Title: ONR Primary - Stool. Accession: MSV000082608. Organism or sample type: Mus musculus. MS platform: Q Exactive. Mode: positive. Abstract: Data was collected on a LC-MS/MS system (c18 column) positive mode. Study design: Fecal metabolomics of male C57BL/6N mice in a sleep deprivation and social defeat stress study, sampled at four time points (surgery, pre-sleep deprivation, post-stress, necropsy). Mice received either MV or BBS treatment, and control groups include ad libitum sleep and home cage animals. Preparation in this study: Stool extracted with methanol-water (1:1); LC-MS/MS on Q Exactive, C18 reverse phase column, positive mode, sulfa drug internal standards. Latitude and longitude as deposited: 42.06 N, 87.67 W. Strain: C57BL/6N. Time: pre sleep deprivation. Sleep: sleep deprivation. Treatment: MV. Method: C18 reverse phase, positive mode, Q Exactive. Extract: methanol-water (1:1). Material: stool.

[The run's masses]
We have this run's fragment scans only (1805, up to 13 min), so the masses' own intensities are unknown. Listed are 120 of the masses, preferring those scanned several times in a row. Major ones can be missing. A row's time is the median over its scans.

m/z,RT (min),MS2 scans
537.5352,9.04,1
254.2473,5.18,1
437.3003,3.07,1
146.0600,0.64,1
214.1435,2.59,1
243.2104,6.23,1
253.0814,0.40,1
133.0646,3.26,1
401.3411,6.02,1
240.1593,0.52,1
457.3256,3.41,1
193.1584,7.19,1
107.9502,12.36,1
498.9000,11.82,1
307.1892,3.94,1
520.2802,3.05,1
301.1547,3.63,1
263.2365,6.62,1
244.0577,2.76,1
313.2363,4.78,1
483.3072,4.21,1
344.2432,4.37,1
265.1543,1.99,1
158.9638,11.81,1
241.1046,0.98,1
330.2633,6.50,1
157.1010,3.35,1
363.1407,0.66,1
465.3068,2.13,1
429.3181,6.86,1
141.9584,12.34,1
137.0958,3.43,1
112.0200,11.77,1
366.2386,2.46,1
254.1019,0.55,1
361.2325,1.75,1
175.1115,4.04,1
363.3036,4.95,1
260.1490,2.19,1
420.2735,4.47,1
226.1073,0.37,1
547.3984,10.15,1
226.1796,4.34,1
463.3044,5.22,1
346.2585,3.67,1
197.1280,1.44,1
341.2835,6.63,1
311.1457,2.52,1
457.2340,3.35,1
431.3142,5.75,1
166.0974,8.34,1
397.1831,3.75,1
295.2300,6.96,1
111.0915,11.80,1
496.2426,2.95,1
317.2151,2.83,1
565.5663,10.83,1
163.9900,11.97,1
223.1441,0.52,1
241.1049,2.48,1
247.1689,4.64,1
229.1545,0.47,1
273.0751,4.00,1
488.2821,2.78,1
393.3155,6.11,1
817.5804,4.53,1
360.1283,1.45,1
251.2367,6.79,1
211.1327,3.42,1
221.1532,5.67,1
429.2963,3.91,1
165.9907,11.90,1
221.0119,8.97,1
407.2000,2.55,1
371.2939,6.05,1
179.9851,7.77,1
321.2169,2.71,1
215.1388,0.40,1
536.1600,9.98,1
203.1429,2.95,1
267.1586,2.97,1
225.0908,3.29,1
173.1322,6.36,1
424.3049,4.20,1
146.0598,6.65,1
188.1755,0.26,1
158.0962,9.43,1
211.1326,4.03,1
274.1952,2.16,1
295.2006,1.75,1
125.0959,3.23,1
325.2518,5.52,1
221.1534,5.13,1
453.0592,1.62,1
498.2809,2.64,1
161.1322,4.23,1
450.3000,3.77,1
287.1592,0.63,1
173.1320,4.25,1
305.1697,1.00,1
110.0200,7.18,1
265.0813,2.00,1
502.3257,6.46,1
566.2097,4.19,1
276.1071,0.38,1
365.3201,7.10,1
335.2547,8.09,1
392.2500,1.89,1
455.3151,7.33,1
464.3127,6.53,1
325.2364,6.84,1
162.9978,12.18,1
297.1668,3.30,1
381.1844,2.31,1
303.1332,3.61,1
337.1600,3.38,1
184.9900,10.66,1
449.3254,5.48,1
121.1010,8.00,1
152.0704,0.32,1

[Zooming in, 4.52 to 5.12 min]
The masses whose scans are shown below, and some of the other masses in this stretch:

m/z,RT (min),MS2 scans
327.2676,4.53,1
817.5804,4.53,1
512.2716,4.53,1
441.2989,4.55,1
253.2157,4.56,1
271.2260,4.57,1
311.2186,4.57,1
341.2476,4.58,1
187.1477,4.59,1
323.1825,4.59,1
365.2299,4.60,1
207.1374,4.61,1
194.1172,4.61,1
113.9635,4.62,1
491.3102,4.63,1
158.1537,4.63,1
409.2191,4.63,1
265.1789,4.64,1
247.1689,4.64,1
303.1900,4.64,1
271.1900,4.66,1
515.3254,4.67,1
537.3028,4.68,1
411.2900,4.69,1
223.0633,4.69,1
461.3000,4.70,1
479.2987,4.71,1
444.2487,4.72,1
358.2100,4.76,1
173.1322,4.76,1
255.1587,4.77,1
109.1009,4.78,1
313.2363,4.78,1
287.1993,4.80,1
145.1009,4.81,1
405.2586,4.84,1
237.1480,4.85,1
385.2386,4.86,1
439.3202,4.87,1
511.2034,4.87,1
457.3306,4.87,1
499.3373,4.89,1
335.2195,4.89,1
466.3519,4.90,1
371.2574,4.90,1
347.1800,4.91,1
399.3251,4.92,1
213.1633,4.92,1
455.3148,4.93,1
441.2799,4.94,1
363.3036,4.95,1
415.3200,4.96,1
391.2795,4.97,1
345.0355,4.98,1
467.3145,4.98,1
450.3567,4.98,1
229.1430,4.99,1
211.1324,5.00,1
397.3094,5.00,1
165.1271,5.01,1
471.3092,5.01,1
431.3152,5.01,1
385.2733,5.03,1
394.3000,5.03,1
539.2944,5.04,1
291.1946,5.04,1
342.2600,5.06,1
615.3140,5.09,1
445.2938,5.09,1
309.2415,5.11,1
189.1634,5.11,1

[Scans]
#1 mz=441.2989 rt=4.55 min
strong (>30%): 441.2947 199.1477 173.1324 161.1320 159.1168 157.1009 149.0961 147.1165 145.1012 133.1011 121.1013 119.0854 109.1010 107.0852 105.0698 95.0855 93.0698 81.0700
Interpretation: By mass alone: 173.1324 C13H17+, 161.1320 C12H17+, 159.1168 C12H15+, 157.1009 C12H13+, 149.0961 C10H13O+, 147.1165 C11H15+, 145.1012 C11H13+, 133.1011 C10H13+, 121.1013 C9H13+, 119.0854 C9H11+, 109.1010 C8H13+, 107.0852 C8H11+, 105.0698 C8H9+, 95.0855 C7H11+, 93.0698 C7H9+, 81.0700 C6H9+.

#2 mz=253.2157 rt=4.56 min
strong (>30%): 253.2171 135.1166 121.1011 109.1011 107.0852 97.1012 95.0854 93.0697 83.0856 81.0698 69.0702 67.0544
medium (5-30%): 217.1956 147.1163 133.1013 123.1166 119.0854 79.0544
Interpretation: Level 3: related to FA 18:2;O, with -C2H4O (-44.0262 Da). Ion C16H29O2+, neutral C16H28O2. The scaffold is a hypothesis.
Annotated peaks: 67.0544 = C5H7+; 69.0702 = C5H9+; 79.0544 = C6H7+; 81.0698 = C6H9+; 83.0856 = C6H11+; 93.0697 = C7H9+; 95.0854 = C7H11+; 97.1012 = C7H13+; 107.0852 = C8H11+; 109.1011 = C8H13+; 119.0854 = C9H11+; 121.1011 = C9H13+; 123.1166 = C9H15+; 133.1013 = C10H13+; 135.1166 = C10H15+; 217.1956 = C16H25+ (loss of 2 H2O); 253.2171 = C16H29O2+ precursor

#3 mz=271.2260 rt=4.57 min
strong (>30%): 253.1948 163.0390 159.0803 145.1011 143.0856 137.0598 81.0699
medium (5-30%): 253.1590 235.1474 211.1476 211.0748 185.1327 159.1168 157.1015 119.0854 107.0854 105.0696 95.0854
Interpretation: Best ion formula, uncertain: C16H31O3+. This ion alone may not settle the call.

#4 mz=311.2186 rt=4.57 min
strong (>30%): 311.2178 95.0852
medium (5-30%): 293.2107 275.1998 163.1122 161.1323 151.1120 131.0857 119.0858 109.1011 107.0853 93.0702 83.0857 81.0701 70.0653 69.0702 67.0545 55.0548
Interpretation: By mass alone: 109.1011 C8H13+, 107.0853 C8H11+, 95.0852 C7H11+, 93.0702 C7H9+, 83.0857 C6H11+, 81.0701 C6H9+, 70.0653 C4H8N+, 69.0702 C5H9+, 67.0545 C5H7+, 55.0548 C4H7+. Often a marker: 70.0653 (proline immonium); isomers are possible.

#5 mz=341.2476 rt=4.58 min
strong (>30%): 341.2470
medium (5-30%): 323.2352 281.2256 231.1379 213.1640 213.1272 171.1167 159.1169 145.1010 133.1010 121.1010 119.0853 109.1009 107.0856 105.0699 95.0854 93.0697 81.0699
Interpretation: By mass alone: 171.1167 C13H15+, 159.1169 C12H15+, 145.1010 C11H13+, 133.1010 C10H13+, 121.1010 C9H13+, 119.0853 C9H11+, 109.1009 C8H13+, 107.0856 C8H11+, 105.0699 C8H9+, 95.0854 C7H11+, 93.0697 C7H9+, 81.0699 C6H9+.

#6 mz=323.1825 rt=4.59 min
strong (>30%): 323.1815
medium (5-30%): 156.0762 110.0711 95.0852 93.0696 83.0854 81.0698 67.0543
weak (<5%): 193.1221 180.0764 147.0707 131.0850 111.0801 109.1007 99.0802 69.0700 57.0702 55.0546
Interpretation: By mass alone: 156.0762 C6H10N3O2+, 131.0850 C10H11+, 111.0801 C7H11O+, 110.0711 C5H8N3+, 109.1007 C8H13+, 99.0802 C6H11O+, 95.0852 C7H11+, 93.0696 C7H9+, 83.0854 C6H11+, 81.0698 C6H9+, 69.0700 C5H9+, 67.0543 C5H7+, 57.0702 C4H9+, 55.0546 C4H7+. Often a marker: 110.0711 (histidine immonium); isomers are possible. Tentative formulas, best first: C14H23N6O3+, score 0.16.

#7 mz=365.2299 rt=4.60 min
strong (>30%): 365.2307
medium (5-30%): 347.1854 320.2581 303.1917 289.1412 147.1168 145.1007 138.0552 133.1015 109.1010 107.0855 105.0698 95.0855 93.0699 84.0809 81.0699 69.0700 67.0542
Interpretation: By mass alone: 147.1168 C11H15+, 145.1007 C11H13+, 138.0552 C7H8NO2+, 133.1015 C10H13+, 109.1010 C8H13+, 107.0855 C8H11+, 105.0698 C8H9+, 95.0855 C7H11+, 93.0699 C7H9+, 84.0809 C5H10N+, 81.0699 C6H9+, 69.0700 C5H9+, 67.0542 C5H7+. Often a marker: 84.0809 (lysine or pipecolate immonium); isomers are possible.

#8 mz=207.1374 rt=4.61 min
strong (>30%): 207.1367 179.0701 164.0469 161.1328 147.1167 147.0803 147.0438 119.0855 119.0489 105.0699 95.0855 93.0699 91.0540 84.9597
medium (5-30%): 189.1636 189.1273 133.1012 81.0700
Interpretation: Ion formula C13H19O2+; adduct and structure open. A better scan would help confirm this. (p = 0.97).
Annotated peaks: 81.0700 = C6H9+; 91.0540 = C7H7+; 93.0699 = C7H9+; 95.0855 = C7H11+; 105.0699 = C8H9+; 119.0489 = C8H7O+ (loss of C5H12O); 119.0855 = C9H11+ (loss of C4H8O2); 133.1012 = C10H13+ (loss of C3H6O2); 147.0803 = C10H11O+ (loss of C3H8O); 147.1167 = C11H15+ (loss of C2H4O2); 161.1328 = C12H17+ (loss of CH2O2); 189.1273 = C13H17O+ (loss of H2O); 207.1367 = C13H19O2+ precursor

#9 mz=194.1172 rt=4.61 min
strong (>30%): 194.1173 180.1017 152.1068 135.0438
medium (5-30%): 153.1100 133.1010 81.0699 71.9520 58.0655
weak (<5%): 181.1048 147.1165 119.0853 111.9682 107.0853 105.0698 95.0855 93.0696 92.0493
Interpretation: Best ion formula, uncertain: C11H16NO2+. (p = 0.74).
Annotated peaks: 58.0655 = C3H8N+; 81.0699 = C6H9+; 105.0698 = C8H9+ (loss of C3H7NO2); 119.0853 = C9H11+ (loss of C2H5NO2); 133.1010 = C10H13+ (loss of CH3NO2); 135.0438 = C8H7O2+ (loss of C3H9N); 152.1068 = C9H14NO+ (loss of C2H2O); 180.1017 = C10H14NO2+ (loss of CH2); 194.1173 = C11H16NO2+ precursor

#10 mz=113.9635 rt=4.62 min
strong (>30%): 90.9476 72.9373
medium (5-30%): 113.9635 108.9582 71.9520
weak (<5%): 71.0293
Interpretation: Likely iron adduct ion: FeC2H4NO+. (p = 0.97)

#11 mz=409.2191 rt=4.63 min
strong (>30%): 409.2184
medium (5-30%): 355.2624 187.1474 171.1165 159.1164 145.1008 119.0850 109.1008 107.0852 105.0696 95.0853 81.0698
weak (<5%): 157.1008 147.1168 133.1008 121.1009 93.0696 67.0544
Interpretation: By mass alone: 171.1165 C13H15+, 159.1164 C12H15+, 157.1008 C12H13+, 147.1168 C11H15+, 145.1008 C11H13+, 133.1008 C10H13+, 121.1009 C9H13+, 119.0850 C9H11+, 109.1008 C8H13+, 107.0852 C8H11+, 105.0696 C8H9+, 95.0853 C7H11+, 93.0696 C7H9+, 81.0698 C6H9+, 67.0544 C5H7+.

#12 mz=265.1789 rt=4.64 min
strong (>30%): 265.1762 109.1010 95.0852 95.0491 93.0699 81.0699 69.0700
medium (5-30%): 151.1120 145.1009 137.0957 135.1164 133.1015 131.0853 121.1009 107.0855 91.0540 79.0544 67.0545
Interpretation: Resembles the [M+H]+ spectrum of FA 18:3;O (m/z 295.2268); the precursor differs by -C2H6. Ion C16H25O3+, neutral C16H24O3. The scaffold is a hypothesis.
Annotated peaks: 67.0545 = C5H7+; 69.0700 = C5H9+; 79.0544 = C6H7+; 81.0699 = C6H9+; 91.0540 = C7H7+; 93.0699 = C7H9+; 95.0491 = C6H7O+; 95.0852 = C7H11+; 107.0855 = C8H11+; 109.1010 = C8H13+; 121.1009 = C9H13+; 131.0853 = C10H11+; 133.1015 = C10H13+; 135.1164 = C10H15+; 137.0957 = C9H13O+; 145.1009 = C11H13+; 151.1120 = C10H15O+

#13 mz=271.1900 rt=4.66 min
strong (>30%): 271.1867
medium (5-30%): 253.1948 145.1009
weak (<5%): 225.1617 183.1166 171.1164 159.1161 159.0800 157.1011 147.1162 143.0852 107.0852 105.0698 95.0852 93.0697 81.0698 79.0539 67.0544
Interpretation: By mass alone: 107.0852 C8H11+, 95.0852 C7H11+, 93.0697 C7H9+, 81.0698 C6H9+, 79.0539 C6H7+, 67.0544 C5H7+.

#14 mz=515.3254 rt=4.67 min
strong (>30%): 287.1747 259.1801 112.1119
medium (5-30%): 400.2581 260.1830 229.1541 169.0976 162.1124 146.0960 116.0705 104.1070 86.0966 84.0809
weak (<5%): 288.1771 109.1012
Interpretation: By mass alone: 162.1124 C7H16NO3+, 146.0960 C10H12N+, 116.0705 C5H10NO2+, 112.1119 C7H14N+, 104.1070 C5H14NO+, 86.0966 C5H12N+, 84.0809 C5H10N+. Often a marker: 84.0809 (lysine or pipecolate immonium); isomers are possible. Tentative formulas, best first: C33H43N2O3+, score 0.29.

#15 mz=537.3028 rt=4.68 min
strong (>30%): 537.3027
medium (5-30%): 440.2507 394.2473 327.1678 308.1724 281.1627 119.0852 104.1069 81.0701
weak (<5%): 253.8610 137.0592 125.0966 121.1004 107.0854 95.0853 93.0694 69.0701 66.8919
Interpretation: C28H42N4NaO5+; most likely C28H42N4O5 as [M+Na]+. No structure assigned. This ion alone may not settle the call. (p = 0.74).
Annotated peaks: 69.0701 = C5H9+; 81.0701 = C6H9+; 93.0694 = C7H9+; 95.0853 = C7H11+; 104.1069 = C5H14NO+; 107.0854 = C8H11+; 119.0852 = C9H11+; 121.1004 = C9H13+; 125.0966 = C8H13O+; 137.0592 = C8H9O2+; 281.1627 = C16H22N2NaO+; 308.1724 = C17H23N3NaO+; 327.1678 = C17H24N2NaO3+; 440.2507 = C23H35N3NaO4+ (loss of C5H7NO); 537.3027 = C28H42N4NaO5+ precursor

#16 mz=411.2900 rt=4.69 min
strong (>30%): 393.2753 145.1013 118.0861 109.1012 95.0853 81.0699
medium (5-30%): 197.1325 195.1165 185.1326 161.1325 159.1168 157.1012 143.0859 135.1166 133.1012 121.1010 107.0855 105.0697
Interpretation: By mass alone: 161.1325 C12H17+, 159.1168 C12H15+, 157.1012 C12H13+, 145.1013 C11H13+, 143.0859 C11H11+, 135.1166 C10H15+, 133.1012 C10H13+, 121.1010 C9H13+, 118.0861 C5H12NO2+, 109.1012 C8H13+, 107.0855 C8H11+, 105.0697 C8H9+, 95.0853 C7H11+, 81.0699 C6H9+.

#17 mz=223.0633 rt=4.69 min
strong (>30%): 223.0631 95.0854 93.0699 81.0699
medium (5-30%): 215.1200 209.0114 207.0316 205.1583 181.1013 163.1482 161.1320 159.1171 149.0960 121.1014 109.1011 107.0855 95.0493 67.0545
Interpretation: Likely inorganic or metal-containing ion. A better scan would help confirm this. (p = 0.78)

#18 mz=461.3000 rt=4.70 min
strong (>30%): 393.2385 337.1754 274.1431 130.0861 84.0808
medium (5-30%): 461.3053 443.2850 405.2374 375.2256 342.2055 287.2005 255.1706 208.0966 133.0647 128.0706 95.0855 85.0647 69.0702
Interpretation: C26H41N2O5+; most likely C26H40N2O5 as [M+H]+. No structure assigned. (p = 0.89).
Annotated peaks: 69.0702 = C5H9+; 84.0808 = C5H10N+; 85.0647 = C5H9O+; 95.0855 = C7H11+; 128.0706 = C6H10NO2+; 130.0861 = C6H12NO2+; 133.0647 = C9H9O+; 208.0966 = C11H14NO3+; 255.1706 = C13H23N2O3+; 274.1431 = C16H20NO3+; 287.2005 = C19H27O2+; 337.1754 = C17H25N2O5+; 342.2055 = C21H28NO3+; 393.2385 = C21H33N2O5+ (loss of C5H8); 405.2374 = C22H33N2O5+ (loss of C4H8); 461.3053 = C26H41N2O5+ precursor

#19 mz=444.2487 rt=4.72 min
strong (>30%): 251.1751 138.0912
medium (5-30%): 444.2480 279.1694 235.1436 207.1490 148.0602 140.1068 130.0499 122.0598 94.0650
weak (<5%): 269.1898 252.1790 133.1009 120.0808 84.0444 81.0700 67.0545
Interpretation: Tentative formulas, best first: C24H34N3O5+, score 0.68. The first would be C24H33N3O5 as [M+H]+. If C24H34N3O5+: fragment formulas: 279.1694 C15H23N2O3+, 251.1751 C14H23N2O2+, 235.1436 C13H19N2O2+, 207.1490 C12H19N2O+, 148.0602 C5H10NO4+, 140.1068 C8H14NO+, 138.0912 C8H12NO+, 130.0499 C5H8NO3+, 122.0598 C7H8NO+, 94.0650 C6H8N+, 84.0444 C4H6NO+.

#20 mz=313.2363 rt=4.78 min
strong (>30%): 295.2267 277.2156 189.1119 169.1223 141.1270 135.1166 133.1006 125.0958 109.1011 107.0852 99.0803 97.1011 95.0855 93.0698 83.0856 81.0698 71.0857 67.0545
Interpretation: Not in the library, but it fragments like FA 18:2;O offset by +15.9949 = +O. Formula C18H32O4, [M+H]+. Treat the relationship as a lead only.
Annotated peaks: 67.0545 = C5H7+; 71.0857 = C5H11+; 81.0698 = C6H9+; 83.0856 = C6H11+; 93.0698 = C7H9+; 95.0855 = C7H11+; 97.1011 = C7H13+; 99.0803 = C6H11O+; 107.0852 = C8H11+; 109.1011 = C8H13+; 125.0958 = C8H13O+; 133.1006 = C10H13+; 135.1166 = C10H15+; 169.1223 = C10H17O2+; 189.1119 = C9H17O4+; 277.2156 = C18H29O2+ (loss of 2 H2O); 295.2267 = C18H31O3+ (loss of H2O)

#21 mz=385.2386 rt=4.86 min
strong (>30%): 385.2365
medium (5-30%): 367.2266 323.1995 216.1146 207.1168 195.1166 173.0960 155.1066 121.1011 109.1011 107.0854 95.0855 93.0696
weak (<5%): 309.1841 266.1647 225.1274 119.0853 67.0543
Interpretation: Ion formula C24H33O4+; adduct and structure open. (p = 0.97).
Annotated peaks: 67.0543 = C5H7+; 93.0696 = C7H9+; 95.0855 = C7H11+; 107.0854 = C8H11+; 109.1011 = C8H13+; 119.0853 = C9H11+; 121.1011 = C9H13+; 155.1066 = C9H15O2+; 173.0960 = C12H13O+; 195.1166 = C15H15+; 207.1168 = C16H15+; 216.1146 = C14H16O2+•; 225.1274 = C16H17O+; 309.1841 = C21H25O2+ (loss of C3H8O2); 323.1995 = C22H27O2+ (loss of C2H6O2); 367.2266 = C24H31O3+ (loss of H2O); 385.2365 = C24H33O4+ precursor

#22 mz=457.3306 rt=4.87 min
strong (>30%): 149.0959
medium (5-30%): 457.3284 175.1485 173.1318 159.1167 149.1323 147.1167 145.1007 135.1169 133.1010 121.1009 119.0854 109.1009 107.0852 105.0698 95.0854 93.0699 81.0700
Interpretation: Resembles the [M+H]+ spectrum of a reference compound (CC1(C(=O)O)CCC2(C)CCC3(C)C(=C2C1)CC(=O)C1C2(C)CCC(=O)C(C)(C)C2CCC13C, m/z 469.3312); the precursor differs by -C. That gives C29H44O4 ([M+H]+). Treat the relationship as a lead only.
Annotated peaks: 81.0700 = C6H9+; 93.0699 = C7H9+; 95.0854 = C7H11+; 105.0698 = C8H9+; 107.0852 = C8H11+; 109.1009 = C8H13+; 119.0854 = C9H11+; 121.1009 = C9H13+; 133.1010 = C10H13+; 135.1169 = C10H15+; 145.1007 = C11H13+; 147.1167 = C11H15+; 149.0959 = C10H13O+; 149.1323 = C11H17+; 159.1167 = C12H15+; 173.1318 = C13H17+; 175.1485 = C13H19+; 457.3284 = C29H45O4+ precursor

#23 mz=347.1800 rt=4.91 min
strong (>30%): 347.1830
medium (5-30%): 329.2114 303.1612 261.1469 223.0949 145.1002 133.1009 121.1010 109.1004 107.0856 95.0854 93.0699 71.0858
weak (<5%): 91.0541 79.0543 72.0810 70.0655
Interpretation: By mass alone: 133.1009 C10H13+, 121.1010 C9H13+, 109.1004 C8H13+, 107.0856 C8H11+, 95.0854 C7H11+, 93.0699 C7H9+, 91.0541 C7H7+, 79.0543 C6H7+, 72.0810 C4H10N+, 71.0858 C5H11+, 70.0655 C4H8N+. Often a marker: 91.0541 (benzyl or tropylium), 70.0655 (proline immonium); isomers are possible.

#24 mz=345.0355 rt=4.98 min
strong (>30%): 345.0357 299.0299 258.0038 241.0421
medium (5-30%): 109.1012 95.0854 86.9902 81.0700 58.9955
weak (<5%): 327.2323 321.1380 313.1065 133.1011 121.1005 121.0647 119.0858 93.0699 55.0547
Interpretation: C16H13N2O3S2+; most likely C16H12N2O3S2 as [M+H]+. No structure assigned. (p = 0.91).
Chance of each structure for C16H12N2O3S2 [M+H]+: O=C(O)C1CSC(C2=NC3=CC(C=c4cc(O)ccc4=C3)S2)=N1: 8%; COc1ccc2c(ccc3nc(C4=NC(C(=O)O)CS4)sc32)c1 (in silico): 5%; not listed: 87%
Annotated peaks: 55.0547 = C4H7+; 58.9955 = C2H3S+; 86.9902 = C3H3OS+; 121.0647 = C8H9O+; 241.0421 = C13H9N2OS+; 258.0038 = C13H8NOS2+ (loss of C3H5NO2); 299.0299 = C15H11N2OS2+ (loss of CH2O2); 345.0357 = C16H13N2O3S2+ precursor

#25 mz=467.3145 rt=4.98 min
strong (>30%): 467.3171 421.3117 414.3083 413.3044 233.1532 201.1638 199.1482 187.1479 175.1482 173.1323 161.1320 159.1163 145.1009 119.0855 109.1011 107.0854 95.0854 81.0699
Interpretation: Ion formula C30H43O4+; adduct and structure open. (p = 1.00).
Annotated peaks: 81.0699 = C6H9+; 95.0854 = C7H11+; 107.0854 = C8H11+; 109.1011 = C8H13+; 119.0855 = C9H11+; 145.1009 = C11H13+; 159.1163 = C12H15+; 161.1320 = C12H17+; 173.1323 = C13H17+; 175.1482 = C13H19+; 187.1479 = C14H19+; 199.1482 = C15H19+; 201.1638 = C15H21+; 233.1532 = C15H21O2+; 413.3044 = C27H41O3+ (loss of C3H2O); 467.3171 = C30H43O4+ precursor

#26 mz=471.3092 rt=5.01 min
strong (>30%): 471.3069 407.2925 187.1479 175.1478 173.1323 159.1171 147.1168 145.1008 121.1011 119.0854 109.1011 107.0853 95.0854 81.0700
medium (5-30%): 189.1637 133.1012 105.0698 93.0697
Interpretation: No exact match. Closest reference: Arjungenin, CC1(C)CCC2(C(=O)O)CCC3(C)C(=CCC4C5(C)CC(O)C(O)C(C)(CO)C5CCC43C)C2C1O ([M+H-H2O]+ 487.3418), shifted by -16.0313 (-CH4). Ion formula C29H43O5+. The formula is firmer than the structure.
Annotated peaks: 93.0697 = C7H9+; 95.0854 = C7H11+; 105.0698 = C8H9+; 107.0853 = C8H11+; 109.1011 = C8H13+; 119.0854 = C9H11+; 121.1011 = C9H13+; 133.1012 = C10H13+; 145.1008 = C11H13+; 147.1168 = C11H15+; 159.1171 = C12H15+; 173.1323 = C13H17+; 175.1478 = C13H19+; 187.1479 = C14H19+; 189.1637 = C14H21+; 471.3069 = C29H43O5+ precursor

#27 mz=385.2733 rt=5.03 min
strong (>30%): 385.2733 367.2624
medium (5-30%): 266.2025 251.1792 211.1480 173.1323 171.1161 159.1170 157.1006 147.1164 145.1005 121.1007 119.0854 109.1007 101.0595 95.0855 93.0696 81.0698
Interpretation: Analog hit: Muricholic acid | CC(CCC(=O)O)C1CCC2C3C(O)C(O)C4CC(O)CCC4(C)C3CCC12C | [M+H-2H2O]+ | delta +12.0000 | +C. That gives C25H37O3+. Treat the relationship as a lead only.
Annotated peaks: 81.0698 = C6H9+; 93.0696 = C7H9+; 95.0855 = C7H11+; 101.0595 = C5H9O2+; 109.1007 = C8H13+; 119.0854 = C9H11+; 121.1007 = C9H13+; 145.1005 = C11H13+; 147.1164 = C11H15+; 157.1006 = C12H13+; 159.1170 = C12H15+; 171.1161 = C13H15+; 173.1323 = C13H17+; 211.1480 = C16H19+; 266.2025 = C20H26+•; 367.2624 = C25H35O2+ (loss of H2O); 385.2733 = C25H37O3+ precursor

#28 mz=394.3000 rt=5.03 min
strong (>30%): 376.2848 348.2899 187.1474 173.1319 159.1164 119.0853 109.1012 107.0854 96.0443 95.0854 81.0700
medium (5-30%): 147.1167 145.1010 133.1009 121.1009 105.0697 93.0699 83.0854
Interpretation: By mass alone: 173.1319 C13H17+, 159.1164 C12H15+, 147.1167 C11H15+, 145.1010 C11H13+, 133.1009 C10H13+, 121.1009 C9H13+, 119.0853 C9H11+, 109.1012 C8H13+, 107.0854 C8H11+, 105.0697 C8H9+, 96.0443 C5H6NO+, 95.0854 C7H11+, 93.0699 C7H9+, 83.0854 C6H11+, 81.0700 C6H9+.

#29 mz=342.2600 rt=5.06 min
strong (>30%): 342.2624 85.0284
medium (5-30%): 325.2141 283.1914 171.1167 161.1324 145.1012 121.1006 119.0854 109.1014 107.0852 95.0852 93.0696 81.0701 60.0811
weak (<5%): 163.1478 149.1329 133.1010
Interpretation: By mass alone: 121.1006 C9H13+, 119.0854 C9H11+, 109.1014 C8H13+, 107.0852 C8H11+, 95.0852 C7H11+, 93.0696 C7H9+, 85.0284 C4H5O2+, 81.0701 C6H9+, 60.0811 C3H10N+. Often a marker: 85.0284 (the acylcarnitine marker); isomers are possible.

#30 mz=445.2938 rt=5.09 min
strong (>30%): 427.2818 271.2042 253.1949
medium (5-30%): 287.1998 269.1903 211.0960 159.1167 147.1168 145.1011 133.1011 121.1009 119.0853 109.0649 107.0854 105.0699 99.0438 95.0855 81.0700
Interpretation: Ion formula C27H41O5+; adduct and structure open. (p = 1.00). Class: Steroids and steroid derivatives.
Annotated peaks: 81.0700 = C6H9+; 95.0855 = C7H11+; 99.0438 = C5H7O2+; 105.0699 = C8H9+; 107.0854 = C8H11+; 109.0649 = C7H9O+; 119.0853 = C9H11+; 121.1009 = C9H13+; 133.1011 = C10H13+; 145.1011 = C11H13+; 147.1168 = C11H15+; 159.1167 = C12H15+; 211.0960 = C11H15O4+; 253.1949 = C19H25+; 269.1903 = C19H25O+; 271.2042 = C19H27O+; 287.1998 = C19H27O2+

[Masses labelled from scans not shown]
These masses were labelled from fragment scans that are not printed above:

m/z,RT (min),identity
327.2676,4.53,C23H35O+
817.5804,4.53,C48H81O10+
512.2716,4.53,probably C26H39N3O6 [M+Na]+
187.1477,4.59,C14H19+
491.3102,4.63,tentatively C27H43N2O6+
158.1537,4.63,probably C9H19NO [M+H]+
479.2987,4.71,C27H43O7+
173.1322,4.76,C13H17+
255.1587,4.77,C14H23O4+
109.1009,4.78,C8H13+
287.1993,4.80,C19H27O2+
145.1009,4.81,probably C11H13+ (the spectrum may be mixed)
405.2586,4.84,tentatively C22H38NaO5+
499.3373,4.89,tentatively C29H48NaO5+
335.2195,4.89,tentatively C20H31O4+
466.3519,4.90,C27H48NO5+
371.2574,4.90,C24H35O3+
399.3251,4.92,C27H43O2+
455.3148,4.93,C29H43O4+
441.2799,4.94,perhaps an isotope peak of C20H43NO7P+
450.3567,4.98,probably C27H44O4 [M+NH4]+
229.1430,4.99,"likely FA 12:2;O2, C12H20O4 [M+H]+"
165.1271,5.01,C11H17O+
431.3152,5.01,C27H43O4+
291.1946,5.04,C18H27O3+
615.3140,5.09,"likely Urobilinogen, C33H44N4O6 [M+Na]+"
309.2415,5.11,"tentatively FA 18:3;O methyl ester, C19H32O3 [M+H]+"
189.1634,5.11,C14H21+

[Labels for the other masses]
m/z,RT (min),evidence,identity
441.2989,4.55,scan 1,unknown
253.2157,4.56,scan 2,C16H29O2+
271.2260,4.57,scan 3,tentatively C16H31O3+
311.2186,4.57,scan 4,unknown
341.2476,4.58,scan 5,unknown
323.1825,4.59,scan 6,unknown
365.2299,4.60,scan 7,unknown
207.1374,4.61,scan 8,probably C13H19O2+
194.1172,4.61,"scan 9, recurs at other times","tentatively C11H16NO2+ (perhaps background, or a peak's tail)"
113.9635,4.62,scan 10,probably an iron adduct ion
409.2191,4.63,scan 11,unknown
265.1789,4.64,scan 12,probably C16H24O3 [M+H]+
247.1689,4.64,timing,probably [M+H-H2O]+ of the molecule that gives 265.1789 (C16H24O3)
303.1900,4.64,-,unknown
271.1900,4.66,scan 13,unknown
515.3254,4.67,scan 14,unknown
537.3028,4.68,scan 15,probably C28H42N4O5 [M+Na]+
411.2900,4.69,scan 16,unknown
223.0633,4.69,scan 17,probably an inorganic or metal-containing ion
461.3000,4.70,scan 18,probably C26H40N2O5 [M+H]+
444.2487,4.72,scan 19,unknown
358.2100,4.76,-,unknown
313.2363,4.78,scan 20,probably C18H32O4 [M+H]+
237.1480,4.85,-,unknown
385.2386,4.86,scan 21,C24H33O4+
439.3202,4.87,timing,probably [M+H-H2O]+ of the molecule that gives 457.3306 (C29H44O4)
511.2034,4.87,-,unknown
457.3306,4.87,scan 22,probably C29H44O4 [M+H]+
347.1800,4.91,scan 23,unknown
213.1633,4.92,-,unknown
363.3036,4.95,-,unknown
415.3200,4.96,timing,probably [M+H-H2O]+ of the molecule that gives 450.3567 (C27H44O4)
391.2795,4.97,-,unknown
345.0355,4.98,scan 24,probably C16H12N2O3S2 [M+H]+
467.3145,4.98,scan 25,C30H43O4+
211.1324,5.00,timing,probably [M+H-H2O]+ of the molecule that gives 229.1430 (likely FA 12:2;O2)
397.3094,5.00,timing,probably [M+H-2H2O]+ of the molecule that gives 450.3567 (C27H44O4)
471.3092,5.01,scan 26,C29H43O5+
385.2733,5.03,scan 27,C25H37O3+
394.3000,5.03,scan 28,unknown
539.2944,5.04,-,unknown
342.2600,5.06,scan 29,unknown
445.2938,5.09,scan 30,C27H41O5+

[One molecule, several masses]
- At 4.64 min, 2 masses probably come from one molecule, C16H24O3: 265.1789 [M+H]+ and 247.1689 [M+H-H2O]+.
- At 4.87 min, 2 masses probably come from one molecule, C29H44O4: 457.3306 [M+H]+ and 439.3202 [M+H-H2O]+.
- At 4.98 min, 3 masses probably come from one molecule, C27H44O4: 450.3567 [M+NH4]+, 415.3200 [M+H-H2O]+ and 397.3094 [M+H-2H2O]+.
- At 4.99 min, 2 masses probably come from one molecule, likely FA 12:2;O2 (C12H20O4): 229.1430 [M+H]+ and 211.1324 [M+H-H2O]+.